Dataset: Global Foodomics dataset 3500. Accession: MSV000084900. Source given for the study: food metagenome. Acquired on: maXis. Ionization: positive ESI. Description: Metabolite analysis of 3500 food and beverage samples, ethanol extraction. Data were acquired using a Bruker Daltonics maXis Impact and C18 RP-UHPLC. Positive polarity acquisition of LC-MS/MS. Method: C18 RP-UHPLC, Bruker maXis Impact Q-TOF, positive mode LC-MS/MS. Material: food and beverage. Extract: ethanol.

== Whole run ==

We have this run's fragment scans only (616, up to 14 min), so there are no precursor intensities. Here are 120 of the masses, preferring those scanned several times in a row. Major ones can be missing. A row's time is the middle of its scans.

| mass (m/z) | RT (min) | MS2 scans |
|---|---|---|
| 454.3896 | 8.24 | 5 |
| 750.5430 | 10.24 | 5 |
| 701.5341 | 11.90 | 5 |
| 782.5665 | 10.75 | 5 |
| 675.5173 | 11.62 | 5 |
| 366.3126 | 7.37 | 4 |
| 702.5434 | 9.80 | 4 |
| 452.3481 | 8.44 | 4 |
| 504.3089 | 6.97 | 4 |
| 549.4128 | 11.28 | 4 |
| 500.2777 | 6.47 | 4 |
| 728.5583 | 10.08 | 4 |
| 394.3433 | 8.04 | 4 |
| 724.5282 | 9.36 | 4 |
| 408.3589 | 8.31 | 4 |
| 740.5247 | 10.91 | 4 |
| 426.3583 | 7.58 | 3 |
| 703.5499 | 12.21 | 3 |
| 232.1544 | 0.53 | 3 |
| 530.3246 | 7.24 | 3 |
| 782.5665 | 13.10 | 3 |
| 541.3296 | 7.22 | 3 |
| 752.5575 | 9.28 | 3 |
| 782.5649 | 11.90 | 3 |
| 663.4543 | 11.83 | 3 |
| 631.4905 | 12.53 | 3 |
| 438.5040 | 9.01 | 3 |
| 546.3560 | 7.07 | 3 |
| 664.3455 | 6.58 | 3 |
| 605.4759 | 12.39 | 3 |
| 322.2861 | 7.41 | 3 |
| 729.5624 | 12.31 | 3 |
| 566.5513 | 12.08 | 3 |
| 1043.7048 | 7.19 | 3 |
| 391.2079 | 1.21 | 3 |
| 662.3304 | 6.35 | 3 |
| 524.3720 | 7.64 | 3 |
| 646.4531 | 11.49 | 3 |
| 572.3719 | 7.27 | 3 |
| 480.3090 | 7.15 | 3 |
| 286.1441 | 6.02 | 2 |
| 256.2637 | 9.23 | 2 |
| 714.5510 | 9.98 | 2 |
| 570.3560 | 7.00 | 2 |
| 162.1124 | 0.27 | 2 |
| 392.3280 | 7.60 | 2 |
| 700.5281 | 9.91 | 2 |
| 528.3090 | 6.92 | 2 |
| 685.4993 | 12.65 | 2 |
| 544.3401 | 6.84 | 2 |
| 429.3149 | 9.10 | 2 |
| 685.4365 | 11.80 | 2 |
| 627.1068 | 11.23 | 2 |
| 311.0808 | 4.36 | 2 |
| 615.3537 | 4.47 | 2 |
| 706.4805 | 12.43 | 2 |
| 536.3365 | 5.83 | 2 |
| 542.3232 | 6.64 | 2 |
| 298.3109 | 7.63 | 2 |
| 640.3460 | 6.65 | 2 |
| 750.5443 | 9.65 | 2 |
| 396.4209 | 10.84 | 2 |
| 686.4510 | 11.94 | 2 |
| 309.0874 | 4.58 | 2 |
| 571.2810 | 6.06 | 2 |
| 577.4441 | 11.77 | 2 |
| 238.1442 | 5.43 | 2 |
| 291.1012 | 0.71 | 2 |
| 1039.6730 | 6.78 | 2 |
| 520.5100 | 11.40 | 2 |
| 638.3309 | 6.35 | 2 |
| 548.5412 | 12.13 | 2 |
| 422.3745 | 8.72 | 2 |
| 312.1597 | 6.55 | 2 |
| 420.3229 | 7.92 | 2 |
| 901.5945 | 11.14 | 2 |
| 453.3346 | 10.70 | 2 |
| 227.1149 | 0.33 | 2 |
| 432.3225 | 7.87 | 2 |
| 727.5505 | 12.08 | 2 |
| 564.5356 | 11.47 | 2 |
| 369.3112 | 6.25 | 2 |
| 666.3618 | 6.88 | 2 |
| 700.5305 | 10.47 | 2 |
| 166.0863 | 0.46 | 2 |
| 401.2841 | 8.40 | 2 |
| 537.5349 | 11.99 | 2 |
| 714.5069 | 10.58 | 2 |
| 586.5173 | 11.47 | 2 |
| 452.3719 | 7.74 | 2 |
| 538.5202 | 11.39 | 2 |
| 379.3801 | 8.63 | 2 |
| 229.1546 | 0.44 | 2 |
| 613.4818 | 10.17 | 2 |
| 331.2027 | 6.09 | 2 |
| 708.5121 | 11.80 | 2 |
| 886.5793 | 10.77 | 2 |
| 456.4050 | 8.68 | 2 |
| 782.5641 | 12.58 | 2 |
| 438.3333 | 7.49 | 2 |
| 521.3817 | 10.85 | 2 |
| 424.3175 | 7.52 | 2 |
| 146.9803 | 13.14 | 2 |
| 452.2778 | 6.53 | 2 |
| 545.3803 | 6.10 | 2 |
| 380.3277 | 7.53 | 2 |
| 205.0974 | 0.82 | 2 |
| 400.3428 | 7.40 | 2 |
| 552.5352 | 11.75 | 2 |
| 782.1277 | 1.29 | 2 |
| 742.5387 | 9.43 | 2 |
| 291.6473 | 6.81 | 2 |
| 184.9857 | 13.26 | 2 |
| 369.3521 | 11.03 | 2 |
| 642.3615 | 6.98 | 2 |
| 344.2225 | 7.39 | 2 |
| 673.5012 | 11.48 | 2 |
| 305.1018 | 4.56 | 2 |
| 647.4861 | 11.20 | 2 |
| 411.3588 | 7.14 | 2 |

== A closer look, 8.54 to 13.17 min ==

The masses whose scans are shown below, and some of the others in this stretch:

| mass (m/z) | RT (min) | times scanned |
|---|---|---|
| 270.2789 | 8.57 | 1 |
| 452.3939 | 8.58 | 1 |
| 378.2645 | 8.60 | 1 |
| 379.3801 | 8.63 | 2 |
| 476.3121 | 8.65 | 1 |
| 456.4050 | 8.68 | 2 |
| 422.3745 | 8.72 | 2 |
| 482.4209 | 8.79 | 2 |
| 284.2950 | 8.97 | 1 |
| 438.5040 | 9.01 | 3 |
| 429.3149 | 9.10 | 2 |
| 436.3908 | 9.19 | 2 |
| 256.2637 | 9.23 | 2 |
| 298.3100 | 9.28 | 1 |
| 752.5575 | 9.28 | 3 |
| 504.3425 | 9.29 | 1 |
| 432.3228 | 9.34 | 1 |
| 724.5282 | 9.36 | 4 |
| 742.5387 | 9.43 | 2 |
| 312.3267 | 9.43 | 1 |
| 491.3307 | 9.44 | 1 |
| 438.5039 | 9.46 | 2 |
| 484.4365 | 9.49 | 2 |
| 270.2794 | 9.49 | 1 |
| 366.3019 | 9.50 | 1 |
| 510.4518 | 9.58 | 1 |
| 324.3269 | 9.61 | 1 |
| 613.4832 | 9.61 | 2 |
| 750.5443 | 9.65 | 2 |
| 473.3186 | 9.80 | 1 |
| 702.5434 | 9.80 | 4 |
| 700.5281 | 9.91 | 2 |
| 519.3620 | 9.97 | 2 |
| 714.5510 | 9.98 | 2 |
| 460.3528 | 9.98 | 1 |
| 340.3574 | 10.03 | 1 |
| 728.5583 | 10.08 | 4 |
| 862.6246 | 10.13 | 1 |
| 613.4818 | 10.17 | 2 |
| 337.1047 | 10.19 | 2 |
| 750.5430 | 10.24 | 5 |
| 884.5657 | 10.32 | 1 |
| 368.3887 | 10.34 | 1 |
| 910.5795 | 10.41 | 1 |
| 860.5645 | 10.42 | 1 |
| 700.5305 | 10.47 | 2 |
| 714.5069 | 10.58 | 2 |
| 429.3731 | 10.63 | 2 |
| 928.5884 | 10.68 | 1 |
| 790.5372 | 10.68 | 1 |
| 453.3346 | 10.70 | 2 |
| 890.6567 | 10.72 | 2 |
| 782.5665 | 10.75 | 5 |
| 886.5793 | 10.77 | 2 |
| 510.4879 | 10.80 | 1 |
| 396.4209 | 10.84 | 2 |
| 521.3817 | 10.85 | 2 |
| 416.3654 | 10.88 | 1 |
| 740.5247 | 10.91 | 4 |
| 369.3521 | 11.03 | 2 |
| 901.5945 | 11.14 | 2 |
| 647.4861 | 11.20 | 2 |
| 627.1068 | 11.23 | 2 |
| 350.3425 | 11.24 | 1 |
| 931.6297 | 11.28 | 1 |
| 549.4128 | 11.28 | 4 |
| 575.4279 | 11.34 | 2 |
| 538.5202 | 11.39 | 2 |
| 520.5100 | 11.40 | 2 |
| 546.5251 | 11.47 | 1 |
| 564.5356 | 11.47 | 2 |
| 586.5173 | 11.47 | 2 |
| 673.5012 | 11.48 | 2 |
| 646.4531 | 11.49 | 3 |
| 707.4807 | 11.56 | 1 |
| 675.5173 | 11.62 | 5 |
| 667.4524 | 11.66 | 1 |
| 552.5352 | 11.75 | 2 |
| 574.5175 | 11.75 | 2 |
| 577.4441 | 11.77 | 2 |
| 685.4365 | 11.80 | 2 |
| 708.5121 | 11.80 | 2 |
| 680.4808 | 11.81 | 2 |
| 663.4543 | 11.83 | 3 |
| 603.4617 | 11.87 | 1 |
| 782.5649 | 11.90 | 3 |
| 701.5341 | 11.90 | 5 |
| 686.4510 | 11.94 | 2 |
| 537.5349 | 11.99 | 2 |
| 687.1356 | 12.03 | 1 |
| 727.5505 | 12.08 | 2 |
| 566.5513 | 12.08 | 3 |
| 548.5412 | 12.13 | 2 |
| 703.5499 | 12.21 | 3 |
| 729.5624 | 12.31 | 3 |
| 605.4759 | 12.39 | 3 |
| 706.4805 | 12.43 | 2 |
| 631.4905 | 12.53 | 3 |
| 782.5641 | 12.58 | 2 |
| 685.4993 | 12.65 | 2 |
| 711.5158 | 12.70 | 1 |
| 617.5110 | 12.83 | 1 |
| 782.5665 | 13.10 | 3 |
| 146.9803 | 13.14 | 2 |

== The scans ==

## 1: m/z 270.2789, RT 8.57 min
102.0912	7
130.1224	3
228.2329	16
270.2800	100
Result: Ion C17H36NO+, likely [M+H]+ of C17H35NO; structure open. Confidence 0.89.
Ranked candidates for C17H35NO [M+H]+:
- N-(propan-2-yl)tetradecanamide, CCCCCCCCCCCCCC(=O)NC(C)C 0.22
- Capsi-amide, CC(=O)NCCCCCCCCCCCCC(C)C 0.08
- 12-methyl-N-propan-2-yltridecanamide, CC(C)CCCCCCCCCCC(=O)NC(C)C 0.07
- something else 0.63
Fragment ions:
- 270.2800 = C17H36NO+ (precursor)
- 228.2329 = C14H30NO+ loss of C3H6
- 130.1224 = C7H16NO+
- 102.0912 = C5H12NO+

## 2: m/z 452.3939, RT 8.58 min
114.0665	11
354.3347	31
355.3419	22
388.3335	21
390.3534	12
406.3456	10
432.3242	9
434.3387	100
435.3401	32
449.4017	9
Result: Ion formula probably C24H54NO6+. This scan alone may not settle the call. Some main peaks are unassigned, so the spectrum may be mixed.

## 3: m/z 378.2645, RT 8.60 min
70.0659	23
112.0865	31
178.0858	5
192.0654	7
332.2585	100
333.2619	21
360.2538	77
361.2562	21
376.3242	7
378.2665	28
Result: Ion C22H36NO4+, likely [M+H]+ of C22H35NO4; structure open. Confidence 0.92.
Fragment ions:
- 378.2665 = C22H36NO4+ (precursor)
- 360.2538 = C22H34NO3+ loss of H2O
- 332.2585 = C21H34NO2+ loss of CH2O2
- 192.0654 = C10H10NO3+
- 178.0858 = C10H12NO2+
- 70.0659 = C4H8N+

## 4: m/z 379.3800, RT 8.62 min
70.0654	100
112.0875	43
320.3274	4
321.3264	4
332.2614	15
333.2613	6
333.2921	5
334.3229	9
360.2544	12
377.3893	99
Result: Fragments with one fitting formula: 112.0875 C5H10N3+, 70.0654 C4H8N+. Commonly read as 70.0654 (proline immonium), though other structures fit.

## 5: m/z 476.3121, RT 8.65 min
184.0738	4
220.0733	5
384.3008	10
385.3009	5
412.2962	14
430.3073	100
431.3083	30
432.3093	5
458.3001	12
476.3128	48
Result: Precursor loses CH2O2 to 430.3073, CH2O2 + H2O to 412.2962.

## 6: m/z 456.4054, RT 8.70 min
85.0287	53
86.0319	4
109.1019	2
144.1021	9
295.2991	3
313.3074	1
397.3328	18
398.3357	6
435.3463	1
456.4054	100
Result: [M+H]+ of CAR 20:0, C27H53NO4 (rule-based lipid annotation). The spectrum gives chain length, not branching or attachment site.
Fragment ions:
- 456.4054 = C27H54NO4+ (precursor)
- 397.3328 = C24H45O4+ loss of C3H9N
- 295.2991 = C20H39O+
- 144.1021 = C7H14NO2+
- 85.0287 = C4H5O2+

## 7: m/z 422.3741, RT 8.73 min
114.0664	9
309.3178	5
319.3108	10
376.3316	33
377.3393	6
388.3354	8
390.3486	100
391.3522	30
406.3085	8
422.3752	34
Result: Precursor loses CH4O to 390.3486, C2H6O to 376.3316. Fragments with one fitting formula: 114.0664 C4H8N3O+.

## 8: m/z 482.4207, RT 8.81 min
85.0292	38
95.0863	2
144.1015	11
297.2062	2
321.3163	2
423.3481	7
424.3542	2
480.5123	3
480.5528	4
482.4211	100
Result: [M+H]+ of CAR 22:1, C29H55NO4 (rule-based lipid annotation).
Fragment ions:
- 482.4211 = C29H56NO4+ (precursor)
- 423.3481 = C26H47O4+ loss of C3H9N
- 321.3163 = C22H41O+
- 297.2062 = C17H29O4+
- 144.1015 = C7H14NO2+
- 95.0863 = C7H11+
- 85.0292 = C4H5O2+

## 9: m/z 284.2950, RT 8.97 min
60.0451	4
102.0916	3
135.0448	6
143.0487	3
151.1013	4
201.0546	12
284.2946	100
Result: Ion formula probably C18H38NO+.

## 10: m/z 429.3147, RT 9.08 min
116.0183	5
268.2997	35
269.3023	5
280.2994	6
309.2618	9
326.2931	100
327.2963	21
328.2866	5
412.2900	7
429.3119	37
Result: Ion C23H45N2O3S+, likely [M+H]+ of C23H44N2O3S; structure open. Confidence 0.76. Likely class: Carboxylic acids and derivatives.
Ranked candidates for C23H44N2O3S [M+H]+:
- CCCCCCCCCCCCCCCCCC1NC(C(=O)NCC(=O)O)CS1 (in silico) 0.10
- CCCCCCCCC=CCCCCCCCCNC(CS)C(=O)NCC(=O)O (in silico) 0.07
- something else 0.83
Fragment ions:
- 429.3119 = C23H45N2O3S+ (precursor)
- 412.2900 = C23H42NO3S+ loss of NH3
- 309.2618 = C20H37S+
- 280.2994 = C19H38N+
- 268.2997 = C18H38N+

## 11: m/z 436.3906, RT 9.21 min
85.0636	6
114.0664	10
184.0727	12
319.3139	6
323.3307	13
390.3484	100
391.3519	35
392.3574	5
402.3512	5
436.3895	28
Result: Precursor loses C2H6O to 390.3484. Fragments with one fitting formula: 114.0664 C4H8N3O+.

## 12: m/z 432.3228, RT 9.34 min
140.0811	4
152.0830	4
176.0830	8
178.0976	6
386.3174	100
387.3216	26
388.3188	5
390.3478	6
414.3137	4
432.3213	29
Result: Ion formula probably C25H42N3O3+. Confidence 0.86. Likely class: Carboxylic acids and derivatives.
Fragment ions:
- 432.3213 = C25H42N3O3+ (precursor)
- 414.3137 = C25H40N3O2+ loss of H2O
- 386.3174 = C24H40N3O+ loss of CH2O2
- 178.0976 = C9H12N3O+
- 176.0830 = C9H10N3O+
- 152.0830 = C7H10N3O+
- 140.0811 = C6H10N3O+

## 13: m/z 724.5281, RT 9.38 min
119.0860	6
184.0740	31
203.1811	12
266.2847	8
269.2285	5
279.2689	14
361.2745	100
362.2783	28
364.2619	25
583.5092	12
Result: The ion is C41H75NO7P+. Confidence 1.00. Likely class: Glycerophospholipids.
Fragment ions:
- 583.5092 = C39H67O3+
- 364.2619 = C18H39NO4P+
- 361.2745 = C23H37O3+
- 279.2689 = C19H35O+
- 266.2847 = C18H36N+
- 184.0740 = C5H15NO4P+
- 119.0860 = C9H11+

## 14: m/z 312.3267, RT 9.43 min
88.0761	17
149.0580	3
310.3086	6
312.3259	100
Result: The ion is C20H42NO+. Confidence 0.99.
Ranked candidates for C20H41NO [M+H]+:
- 4-hexadecylmorpholine, CCCCCCCCCCCCCCCCN1CCOCC1 0.14
- something else 0.86
Fragment ions:
- 312.3259 = C20H42NO+ (precursor)
- 88.0761 = C4H10NO+

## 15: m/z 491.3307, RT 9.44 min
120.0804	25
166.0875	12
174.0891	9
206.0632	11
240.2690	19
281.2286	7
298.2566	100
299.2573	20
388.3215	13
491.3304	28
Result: Ion C28H47N2O3S+, likely [M+H]+ of C28H46N2O3S; structure open. Confidence 0.99. Likely class: Carboxylic acids and derivatives.
Ranked candidates for C28H46N2O3S [M+H]+:
- CCCCCCCCCCCCCCCC1NC(C(=O)NC(Cc2ccccc2)C(=O)O)CS1 (in silico) 0.19
- something else 0.81
Fragment ions:
- 491.3304 = C28H47N2O3S+ (precursor)
- 388.3215 = C25H42NO2+
- 298.2566 = C18H36NS+
- 240.2690 = C16H34N+
- 206.0632 = C11H12NOS+
- 166.0875 = C9H12NO2+
- 120.0804 = C8H10N+

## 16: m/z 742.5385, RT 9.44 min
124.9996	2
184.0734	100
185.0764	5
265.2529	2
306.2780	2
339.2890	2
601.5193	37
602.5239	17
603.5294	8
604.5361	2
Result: The ion is C41H77NO8P+. Confidence 0.99. Likely class: Glycerophospholipids.
Fragment ions:
- 601.5193 = C39H69O4+
- 184.0734 = C5H15NO4P+

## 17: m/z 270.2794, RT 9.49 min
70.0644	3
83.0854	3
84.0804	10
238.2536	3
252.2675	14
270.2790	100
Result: Ion C17H36NO+, likely [M+H]+ of C17H35NO; structure open. Confidence 0.95.
Ranked candidates for C17H35NO [M+H]+:
- 1-aminoheptadec-3-en-2-ol, CCCCCCCCCCCCCC=CC(O)CN 0.07
- N,N-dimethylpentadec-1-en-1-amine oxide, CCCCCCCCCCCCCC=C[N+](C)(C)[O-] 0.06
- 3-(tetradec-1-enylamino)propan-1-ol, CCCCCCCCCCCCC=CNCCCO 0.03
- something else 0.84
Fragment ions:
- 270.2790 = C17H36NO+ (precursor)
- 238.2536 = C16H32N+ loss of CH4O
- 84.0804 = C5H10N+
- 83.0854 = C6H11+
- 70.0644 = C4H8N+

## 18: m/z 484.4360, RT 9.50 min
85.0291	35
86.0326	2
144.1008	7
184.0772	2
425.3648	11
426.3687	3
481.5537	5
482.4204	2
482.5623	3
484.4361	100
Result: CAR 22:0, C29H57NO4, [M+H]+; acylcarnitine by its class-specific fragments. The spectrum gives chain length, not branching or attachment site.
Fragment ions:
- 484.4361 = C29H58NO4+ (precursor)
- 85.0291 = C4H5O2+

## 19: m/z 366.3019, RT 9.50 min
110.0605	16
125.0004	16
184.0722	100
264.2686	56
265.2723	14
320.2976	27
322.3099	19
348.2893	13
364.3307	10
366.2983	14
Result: Precursor loses CH2O2 to 320.2976. Fragments with one fitting formula: 110.0605 C6H8NO+.

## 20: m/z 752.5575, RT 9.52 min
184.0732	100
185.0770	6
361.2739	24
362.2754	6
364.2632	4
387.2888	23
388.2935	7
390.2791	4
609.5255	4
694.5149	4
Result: The ion is C43H79NO7P+. Confidence 0.99. Likely class: Glycerophospholipids.
Fragment ions:
- 390.2791 = C27H36NO+
- 387.2888 = C25H39O3+
- 361.2739 = C23H37O3+
- 184.0732 = C5H15NO4P+

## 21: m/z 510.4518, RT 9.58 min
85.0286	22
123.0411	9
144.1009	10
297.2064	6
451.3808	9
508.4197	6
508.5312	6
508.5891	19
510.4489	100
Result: CAR 24:1, C31H59NO4, [M+H]+; acylcarnitine by its class-specific fragments.
Fragment ions:
- 510.4489 = C31H60NO4+ (precursor)
- 297.2064 = C17H29O4+
- 85.0286 = C4H5O2+

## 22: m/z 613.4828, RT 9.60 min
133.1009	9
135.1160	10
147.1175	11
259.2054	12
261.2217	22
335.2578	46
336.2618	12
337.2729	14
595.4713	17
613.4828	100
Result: Ion C39H65O5+, likely [M+H]+ of C39H64O5; structure open. Confidence 0.94. Likely class: Glycerolipids.
Fragment ions:
- 613.4828 = C39H65O5+ (precursor)
- 595.4713 = C39H63O4+ loss of H2O
- 335.2578 = C21H35O3+
- 261.2217 = C18H29O+
- 259.2054 = C18H27O+
- 147.1175 = C11H15+
- 135.1160 = C10H15+
- 133.1009 = C10H13+

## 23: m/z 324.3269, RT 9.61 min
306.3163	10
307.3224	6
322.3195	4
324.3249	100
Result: Ion C21H42NO+, likely [M+H]+ of C21H41NO; structure open. Confidence 0.74.
Fragment ions:
- 306.3163 = C21H40N+ loss of H2O

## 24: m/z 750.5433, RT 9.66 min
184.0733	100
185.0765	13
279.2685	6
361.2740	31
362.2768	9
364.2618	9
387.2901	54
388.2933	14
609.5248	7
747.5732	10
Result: The ion is C43H77NO7P+. Confidence 0.95. Likely class: Glycerophospholipids.
Fragment ions:
- 609.5248 = C41H69O3+
- 387.2901 = C25H39O3+
- 364.2618 = C18H39NO4P+
- 361.2740 = C23H37O3+
- 279.2685 = C19H35O+
- 184.0733 = C5H15NO4P+

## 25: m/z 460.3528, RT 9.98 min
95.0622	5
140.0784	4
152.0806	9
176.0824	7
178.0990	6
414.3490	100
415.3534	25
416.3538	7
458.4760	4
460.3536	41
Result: Candidate ion formulas, none certain: C27H46N3O3+, score 0.24.

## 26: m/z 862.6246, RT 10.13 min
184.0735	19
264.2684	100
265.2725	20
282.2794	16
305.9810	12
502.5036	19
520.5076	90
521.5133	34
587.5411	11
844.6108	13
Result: Tentatively the lipid Hex2Cer 34:1;O2 (C46H87NO13, [M+H]+). Confidence 0.60.
Fragment ions:
- 587.5411 = C39H71O3+
- 520.5076 = C34H66NO2+
- 282.2794 = C18H36NO+
- 264.2684 = C18H34N+

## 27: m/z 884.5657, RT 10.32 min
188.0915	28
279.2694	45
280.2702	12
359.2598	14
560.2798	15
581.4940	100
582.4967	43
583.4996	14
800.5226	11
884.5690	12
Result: Ion C47H83NO12P+, likely [M+H]+ of C47H82NO12P; structure open. Confidence 0.78.
Ranked candidates for C47H82NO12P [M+H]+:
- CCC=CCC=CCC=CCC=CCC=CCCCC(=O)OC(COC=CCCCCCCCCCCCCCC)COP(=O)(O)OCCNCC1(O)OCC(O)C(O)C1O (in silico) 0.17
- something else 0.83
Fragment ions:
- 884.5690 = C47H83NO12P+ (precursor)
- 800.5226 = C46H75NO8P+
- 581.4940 = C39H65O3+
- 359.2598 = C23H35O3+
- 279.2694 = C19H35O+
- 188.0915 = C8H14NO4+

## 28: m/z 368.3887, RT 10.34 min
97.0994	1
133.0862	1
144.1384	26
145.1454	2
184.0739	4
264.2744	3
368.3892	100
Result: The ion is C24H50NO+. Confidence 0.99.
Ranked candidates:
- cethexonium, CCCCCCCCCCCCCCCC[N+](C)(C)C1CCCCC1O as [M]+ 0.29
- N-hexadecyloctanamide, CCCCCCCCCCCCCCCCNC(=O)CCCCCCC as [M+H]+ 0.09
- something else 0.62
Fragment ions:
- 368.3892 = C24H50NO+ (precursor)
- 144.1384 = C8H18NO+

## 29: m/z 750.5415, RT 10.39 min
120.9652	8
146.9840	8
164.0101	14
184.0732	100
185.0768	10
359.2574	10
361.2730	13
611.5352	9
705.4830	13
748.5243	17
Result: Ion C43H77NO7P+, likely [M+H]+ of C43H76NO7P; structure open. Confidence 0.82. Likely class: Glycerophospholipids. This scan alone may not settle the call.
Fragment ions:
- 361.2730 = C23H37O3+
- 359.2574 = C23H35O3+
- 184.0732 = C5H15NO4P+
- 164.0101 = C4H7NO4P+
- 146.9840 = C4H4O4P+

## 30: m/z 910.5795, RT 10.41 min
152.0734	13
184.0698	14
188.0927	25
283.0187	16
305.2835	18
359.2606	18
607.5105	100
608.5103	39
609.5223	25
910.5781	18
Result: Ion formula probably C49H85NO12P+. This scan alone may not settle the call. Confidence 0.72.
Ranked candidates for C49H84NO12P [M+H]+:
- CCC=CCC=CCC=CCC=CCC=CCC=CCCC(=O)OC(COC=CCCCCCCCCCCCCCC)COP(=O)(O)OCCNCC1(O)OCC(O)C(O)C1O 0.36
- something else 0.64
Fragment ions:
- 910.5781 = C49H85NO12P+ (precursor)
- 609.5223 = C34H74O6P+
- 608.5103 = C33H70NO8+
- 607.5105 = C41H67O3+
- 359.2606 = C26H33N+•
- 305.2835 = C21H37O+
- 188.0927 = C8H14NO4+

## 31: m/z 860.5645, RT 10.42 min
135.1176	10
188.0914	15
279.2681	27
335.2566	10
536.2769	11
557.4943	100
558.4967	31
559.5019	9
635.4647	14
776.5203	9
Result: Ion formula probably C45H83NO12P+. Confidence 0.66.
Ranked candidates for C45H82NO12P [M+H]+:
- CCC=CCC=CCC=CCCCCCCCC(=O)OC(COC=CCCCCCCCCCCCCCC)COP(=O)(O)OCCNCC1(O)OCC(O)C(O)C1O (in silico) 0.20
- something else 0.80
Fragment ions:
- 635.4647 = C34H68O8P+
- 557.4943 = C37H65O3+
- 536.2769 = C25H45O10P+•
- 279.2681 = C19H35O+
- 188.0914 = C8H14NO4+
- 135.1176 = C10H15+

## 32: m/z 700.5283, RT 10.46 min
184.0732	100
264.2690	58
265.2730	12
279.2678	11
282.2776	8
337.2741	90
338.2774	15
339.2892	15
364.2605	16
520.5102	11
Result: Ion formula probably C39H75NO7P+. Confidence 0.63.
Fragment ions:
- 520.5102 = C34H66NO2+
- 364.2605 = C18H39NO4P+
- 339.2892 = C21H39O3+
- 337.2741 = C21H37O3+
- 279.2678 = C19H35O+
- 264.2690 = C18H34N+
- 184.0732 = C5H15NO4P+

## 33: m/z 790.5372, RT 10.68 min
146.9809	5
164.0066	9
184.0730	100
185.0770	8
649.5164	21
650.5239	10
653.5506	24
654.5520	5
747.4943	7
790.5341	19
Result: Ion formula probably C45H77NO8P+. Confidence 0.71. Likely class: Glycerophospholipids.
Fragment ions:
- 790.5341 = C45H77NO8P+ (precursor)
- 747.4943 = C43H72O8P+ loss of C2H5N
- 653.5506 = C43H73O4+
- 184.0730 = C5H15NO4P+

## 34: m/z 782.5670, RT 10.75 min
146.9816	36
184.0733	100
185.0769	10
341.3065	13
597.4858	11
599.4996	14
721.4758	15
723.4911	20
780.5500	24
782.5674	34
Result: The ion is C42H82NNaO8P+. Confidence 0.96. Likely class: Glycerophospholipids. This scan alone may not settle the call.
Fragment ions:
- 782.5674 = C42H82NNaO8P+ (precursor)
- 599.4996 = C37H68NaO4+
- 341.3065 = C21H41O3+
- 146.9816 = C2H5NaO4P+

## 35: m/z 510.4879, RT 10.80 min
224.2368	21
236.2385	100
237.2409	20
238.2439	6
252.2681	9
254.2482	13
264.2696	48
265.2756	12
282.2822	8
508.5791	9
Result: Probably Cer 32:1;O2, C32H63NO3, as [M+H]+. Confidence 0.81.
Fragment ions:
- 264.2696 = C18H34N+
- 254.2482 = C16H32NO+
- 252.2681 = C17H34N+
- 236.2385 = C16H30N+
- 224.2368 = C15H30N+

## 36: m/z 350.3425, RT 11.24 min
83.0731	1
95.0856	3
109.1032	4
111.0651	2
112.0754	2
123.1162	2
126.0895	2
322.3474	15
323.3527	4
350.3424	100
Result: Ion C23H44NO+, likely [M+H]+ of C23H43NO; structure open. Confidence 0.76.
Fragment ions:
- 350.3424 = C23H44NO+ (precursor)
- 322.3474 = C22H44N+ loss of CO
- 123.1162 = C9H15+
- 112.0754 = C6H10NO+
- 95.0856 = C7H11+

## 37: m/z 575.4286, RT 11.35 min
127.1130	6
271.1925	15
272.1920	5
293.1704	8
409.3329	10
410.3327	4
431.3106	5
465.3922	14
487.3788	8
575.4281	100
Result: The ion is C33H60NaO6+. This scan alone may not settle the call.

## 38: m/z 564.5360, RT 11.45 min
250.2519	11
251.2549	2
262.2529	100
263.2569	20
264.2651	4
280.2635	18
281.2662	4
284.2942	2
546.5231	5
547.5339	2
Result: Tentatively the lipid Cer 36:2;O2 (C36H69NO3, [M+H]+). Confidence 0.64.
Fragment ions:
- 546.5231 = C36H68NO2+ loss of H2O
- 280.2635 = C18H34NO+
- 262.2529 = C18H32N+

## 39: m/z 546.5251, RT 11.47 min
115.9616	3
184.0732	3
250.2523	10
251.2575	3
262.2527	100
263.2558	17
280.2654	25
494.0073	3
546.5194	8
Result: Comes out with scan 38, and the two masses fit one molecule, C36H69NO3, as [M+H]+ there and [M+H-H2O]+ here. Probably Cer 36:2;O2, C36H69NO3, as [M+H-H2O]+. This scan alone may not settle the call. Confidence 0.73.
Fragment ions:
- 546.5194 = C36H68NO2+ (precursor)
- 262.2527 = C18H32N+

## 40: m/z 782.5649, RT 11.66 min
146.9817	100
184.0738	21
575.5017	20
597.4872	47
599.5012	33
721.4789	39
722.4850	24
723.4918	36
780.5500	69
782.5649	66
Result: Probably PC 34:1, C42H82NO8P, as [M+Na]+. Confidence 0.86.
Fragment ions:
- 782.5649 = C42H82NNaO8P+ (precursor)
- 723.4918 = C39H73NaO8P+ loss of C3H9N
- 599.5012 = C37H68NaO4+
- 575.5017 = C35H68NaO4+
- 146.9817 = C2H5NaO4P+

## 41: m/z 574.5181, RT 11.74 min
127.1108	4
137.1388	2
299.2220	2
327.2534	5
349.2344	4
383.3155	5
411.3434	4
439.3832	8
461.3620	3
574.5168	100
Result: The ion is C35H69NNaO3+. Another ion of the same compound would help confirm this.

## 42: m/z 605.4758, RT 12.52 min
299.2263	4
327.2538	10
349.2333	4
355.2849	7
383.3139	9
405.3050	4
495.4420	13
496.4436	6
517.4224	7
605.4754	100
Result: Ion formula probably C35H66NaO6+.
Fragment ions:
- 605.4754 = C35H66NaO6+ (precursor)
- 517.4224 = C31H58NaO4+ loss of C4H8O2
- 495.4420 = C31H59O4+
- 383.3139 = C21H44NaO4+
- 355.2849 = C21H39O4+
- 327.2538 = C19H35O4+

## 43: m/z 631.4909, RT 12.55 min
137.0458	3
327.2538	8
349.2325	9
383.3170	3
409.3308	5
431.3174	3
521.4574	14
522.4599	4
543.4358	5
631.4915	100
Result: Ion formula probably C37H68NaO6+. This scan alone may not settle the call.

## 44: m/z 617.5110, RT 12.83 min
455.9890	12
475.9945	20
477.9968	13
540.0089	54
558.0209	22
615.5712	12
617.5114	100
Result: Likely inorganic or metal-containing ion. This scan alone may not settle the call. Confidence 0.78.

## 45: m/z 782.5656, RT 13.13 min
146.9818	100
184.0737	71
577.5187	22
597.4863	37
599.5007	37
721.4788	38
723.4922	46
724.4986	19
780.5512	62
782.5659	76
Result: Probably PC 34:1, C42H82NO8P, as [M+Na]+. Confidence 0.86.
Fragment ions:
- 782.5659 = C42H82NNaO8P+ (precursor)
- 723.4922 = C39H73NaO8P+ loss of C3H9N
- 599.5007 = C37H68NaO4+
- 146.9818 = C2H5NaO4P+

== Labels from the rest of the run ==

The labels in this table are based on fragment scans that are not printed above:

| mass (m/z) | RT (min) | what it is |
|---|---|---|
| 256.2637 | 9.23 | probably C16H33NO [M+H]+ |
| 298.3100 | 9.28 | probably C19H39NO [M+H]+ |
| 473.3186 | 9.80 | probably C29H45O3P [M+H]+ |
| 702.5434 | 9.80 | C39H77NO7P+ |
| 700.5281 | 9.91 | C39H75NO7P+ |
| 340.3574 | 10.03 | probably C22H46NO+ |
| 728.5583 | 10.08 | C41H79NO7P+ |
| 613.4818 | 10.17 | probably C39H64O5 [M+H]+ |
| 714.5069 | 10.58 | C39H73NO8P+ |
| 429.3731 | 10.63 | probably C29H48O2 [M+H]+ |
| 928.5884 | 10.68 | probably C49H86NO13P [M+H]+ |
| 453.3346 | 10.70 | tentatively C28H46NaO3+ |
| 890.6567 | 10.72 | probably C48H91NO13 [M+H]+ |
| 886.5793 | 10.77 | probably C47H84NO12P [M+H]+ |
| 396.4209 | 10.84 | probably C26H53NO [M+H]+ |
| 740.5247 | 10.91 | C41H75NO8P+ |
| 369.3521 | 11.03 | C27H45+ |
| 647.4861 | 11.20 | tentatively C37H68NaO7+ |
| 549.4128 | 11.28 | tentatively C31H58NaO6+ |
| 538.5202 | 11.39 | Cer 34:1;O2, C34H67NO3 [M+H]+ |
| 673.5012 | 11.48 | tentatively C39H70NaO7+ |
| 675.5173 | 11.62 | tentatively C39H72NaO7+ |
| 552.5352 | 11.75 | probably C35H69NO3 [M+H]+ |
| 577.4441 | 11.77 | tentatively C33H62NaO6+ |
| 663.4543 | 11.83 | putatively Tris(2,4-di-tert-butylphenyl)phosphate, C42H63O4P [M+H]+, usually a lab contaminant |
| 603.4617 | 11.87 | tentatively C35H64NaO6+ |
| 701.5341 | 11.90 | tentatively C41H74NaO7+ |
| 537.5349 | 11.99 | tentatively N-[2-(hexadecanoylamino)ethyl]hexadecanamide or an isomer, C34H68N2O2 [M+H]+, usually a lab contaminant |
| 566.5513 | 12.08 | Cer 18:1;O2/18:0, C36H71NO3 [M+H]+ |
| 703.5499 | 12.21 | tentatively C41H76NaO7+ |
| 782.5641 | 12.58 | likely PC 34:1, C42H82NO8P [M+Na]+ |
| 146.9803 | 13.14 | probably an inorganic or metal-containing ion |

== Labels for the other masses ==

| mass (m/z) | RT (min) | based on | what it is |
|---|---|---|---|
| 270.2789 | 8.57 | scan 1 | probably C17H35NO [M+H]+ |
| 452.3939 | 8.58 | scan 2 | tentatively C24H54NO6+ (the spectrum may be mixed) |
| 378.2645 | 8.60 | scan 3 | probably C22H35NO4 [M+H]+ |
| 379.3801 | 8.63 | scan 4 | not assigned |
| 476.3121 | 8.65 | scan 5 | not assigned |
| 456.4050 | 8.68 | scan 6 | CAR 20:0, C27H53NO4 [M+H]+ |
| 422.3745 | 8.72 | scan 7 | not assigned |
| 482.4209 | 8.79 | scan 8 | CAR 22:1, C29H55NO4 [M+H]+ |
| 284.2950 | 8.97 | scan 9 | tentatively C18H38NO+ |
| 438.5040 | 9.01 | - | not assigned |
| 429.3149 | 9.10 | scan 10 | probably C23H44N2O3S [M+H]+ |
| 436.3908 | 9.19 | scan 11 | not assigned |
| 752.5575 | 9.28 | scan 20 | C43H79NO7P+ |
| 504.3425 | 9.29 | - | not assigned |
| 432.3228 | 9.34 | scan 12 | tentatively C25H42N3O3+ |
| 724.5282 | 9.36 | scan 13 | C41H75NO7P+ |
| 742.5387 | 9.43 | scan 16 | C41H77NO8P+ |
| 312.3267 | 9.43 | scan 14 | C20H42NO+ |
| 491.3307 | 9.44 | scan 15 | probably C28H46N2O3S [M+H]+ |
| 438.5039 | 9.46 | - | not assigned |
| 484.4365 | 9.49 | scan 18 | CAR 22:0, C29H57NO4 [M+H]+ |
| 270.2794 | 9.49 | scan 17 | probably C17H35NO [M+H]+ |
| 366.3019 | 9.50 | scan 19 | not assigned |
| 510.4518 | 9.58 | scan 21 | CAR 24:1, C31H59NO4 [M+H]+ |
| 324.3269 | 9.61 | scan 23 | probably C21H41NO [M+H]+ |
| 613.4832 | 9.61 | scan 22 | probably C39H64O5 [M+H]+ |
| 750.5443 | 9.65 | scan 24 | C43H77NO7P+ |
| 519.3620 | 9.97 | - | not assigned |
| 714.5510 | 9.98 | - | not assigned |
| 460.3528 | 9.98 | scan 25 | not assigned |
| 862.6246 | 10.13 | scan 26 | tentatively Hex2Cer 34:1;O2, C46H87NO13 [M+H]+ |
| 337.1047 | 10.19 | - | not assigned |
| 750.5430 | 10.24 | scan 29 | probably C43H76NO7P [M+H]+ |
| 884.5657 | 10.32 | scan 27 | probably C47H82NO12P [M+H]+ |
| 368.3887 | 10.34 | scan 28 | C24H50NO+ |
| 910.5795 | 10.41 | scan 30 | tentatively C49H85NO12P+ |
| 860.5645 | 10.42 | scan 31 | tentatively C45H83NO12P+ |
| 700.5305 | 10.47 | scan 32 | tentatively C39H75NO7P+ |
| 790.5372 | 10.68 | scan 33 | tentatively C45H77NO8P+ |
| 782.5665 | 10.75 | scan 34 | probably C42H82NNaO8P+ |
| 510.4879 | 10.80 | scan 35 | likely Cer 32:1;O2, C32H63NO3 [M+H]+ |
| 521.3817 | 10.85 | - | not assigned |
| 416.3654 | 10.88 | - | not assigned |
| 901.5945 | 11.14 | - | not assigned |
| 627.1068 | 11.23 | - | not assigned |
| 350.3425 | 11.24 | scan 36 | probably C23H43NO [M+H]+ |
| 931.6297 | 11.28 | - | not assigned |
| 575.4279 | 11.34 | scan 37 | probably C33H60NaO6+ |
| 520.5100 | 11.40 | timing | probably [M+H-H2O]+ of the molecule that gives 538.5202 (Cer 34:1;O2) |
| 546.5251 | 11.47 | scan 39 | likely Cer 36:2;O2, C36H69NO3 [M+H-H2O]+ |
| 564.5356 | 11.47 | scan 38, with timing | probably [M+H]+ of the molecule that gives 546.5251 (likely Cer 36:2;O2) |
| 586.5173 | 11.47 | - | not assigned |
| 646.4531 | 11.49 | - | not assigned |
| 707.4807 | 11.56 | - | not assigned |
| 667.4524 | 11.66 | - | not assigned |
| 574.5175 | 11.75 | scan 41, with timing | probably [M+Na]+ of the molecule that gives 552.5352 (C35H69NO3) |
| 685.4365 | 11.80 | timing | probably [M+Na]+ of the molecule that gives 663.4543 (putatively Tris(2,4-di-tert-butylphenyl)phosphate), usually a lab contaminant |
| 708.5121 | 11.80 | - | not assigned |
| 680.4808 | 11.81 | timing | probably [M+NH4]+ of the molecule that gives 663.4543 (putatively Tris(2,4-di-tert-butylphenyl)phosphate), usually a lab contaminant |
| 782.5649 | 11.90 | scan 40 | likely PC 34:1, C42H82NO8P [M+Na]+ |
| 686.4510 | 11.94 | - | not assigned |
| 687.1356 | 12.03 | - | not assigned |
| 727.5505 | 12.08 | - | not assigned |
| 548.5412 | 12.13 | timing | probably [M+H-H2O]+ of the molecule that gives 566.5513 (Cer 18:1;O2/18:0) |
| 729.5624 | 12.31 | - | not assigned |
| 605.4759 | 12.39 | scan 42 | tentatively C35H66NaO6+ |
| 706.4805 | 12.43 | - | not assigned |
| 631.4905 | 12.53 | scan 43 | tentatively C37H68NaO6+ |
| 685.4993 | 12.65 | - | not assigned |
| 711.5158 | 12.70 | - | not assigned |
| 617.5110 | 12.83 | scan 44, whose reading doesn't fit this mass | not assigned |
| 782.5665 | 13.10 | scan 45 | likely PC 34:1, C42H82NO8P [M+Na]+ |

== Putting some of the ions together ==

- At 11.39 min, 2 masses probably come from one molecule, Cer 34:1;O2 (C34H67NO3): 538.5202 [M+H]+ and 520.5100 [M+H-H2O]+.
- At 11.47 min, 2 masses probably come from one molecule, likely Cer 36:2;O2 (C36H69NO3): 546.5251 [M+H-H2O]+ and 564.5356 [M+H]+.
- At 11.75 min, 2 masses probably come from one molecule, C35H69NO3: 552.5352 [M+H]+ and 574.5175 [M+Na]+.
- At 11.83 min, 3 masses probably come from one molecule, putatively Tris(2,4-di-tert-butylphenyl)phosphate (C42H63O4P), usually a lab contaminant: 663.4543 [M+H]+, 685.4365 [M+Na]+ and 680.4808 [M+NH4]+.
- At 12.08 min, 2 masses probably come from one molecule, Cer 18:1;O2/18:0 (C36H71NO3): 566.5513 [M+H]+ and 548.5412 [M+H-H2O]+.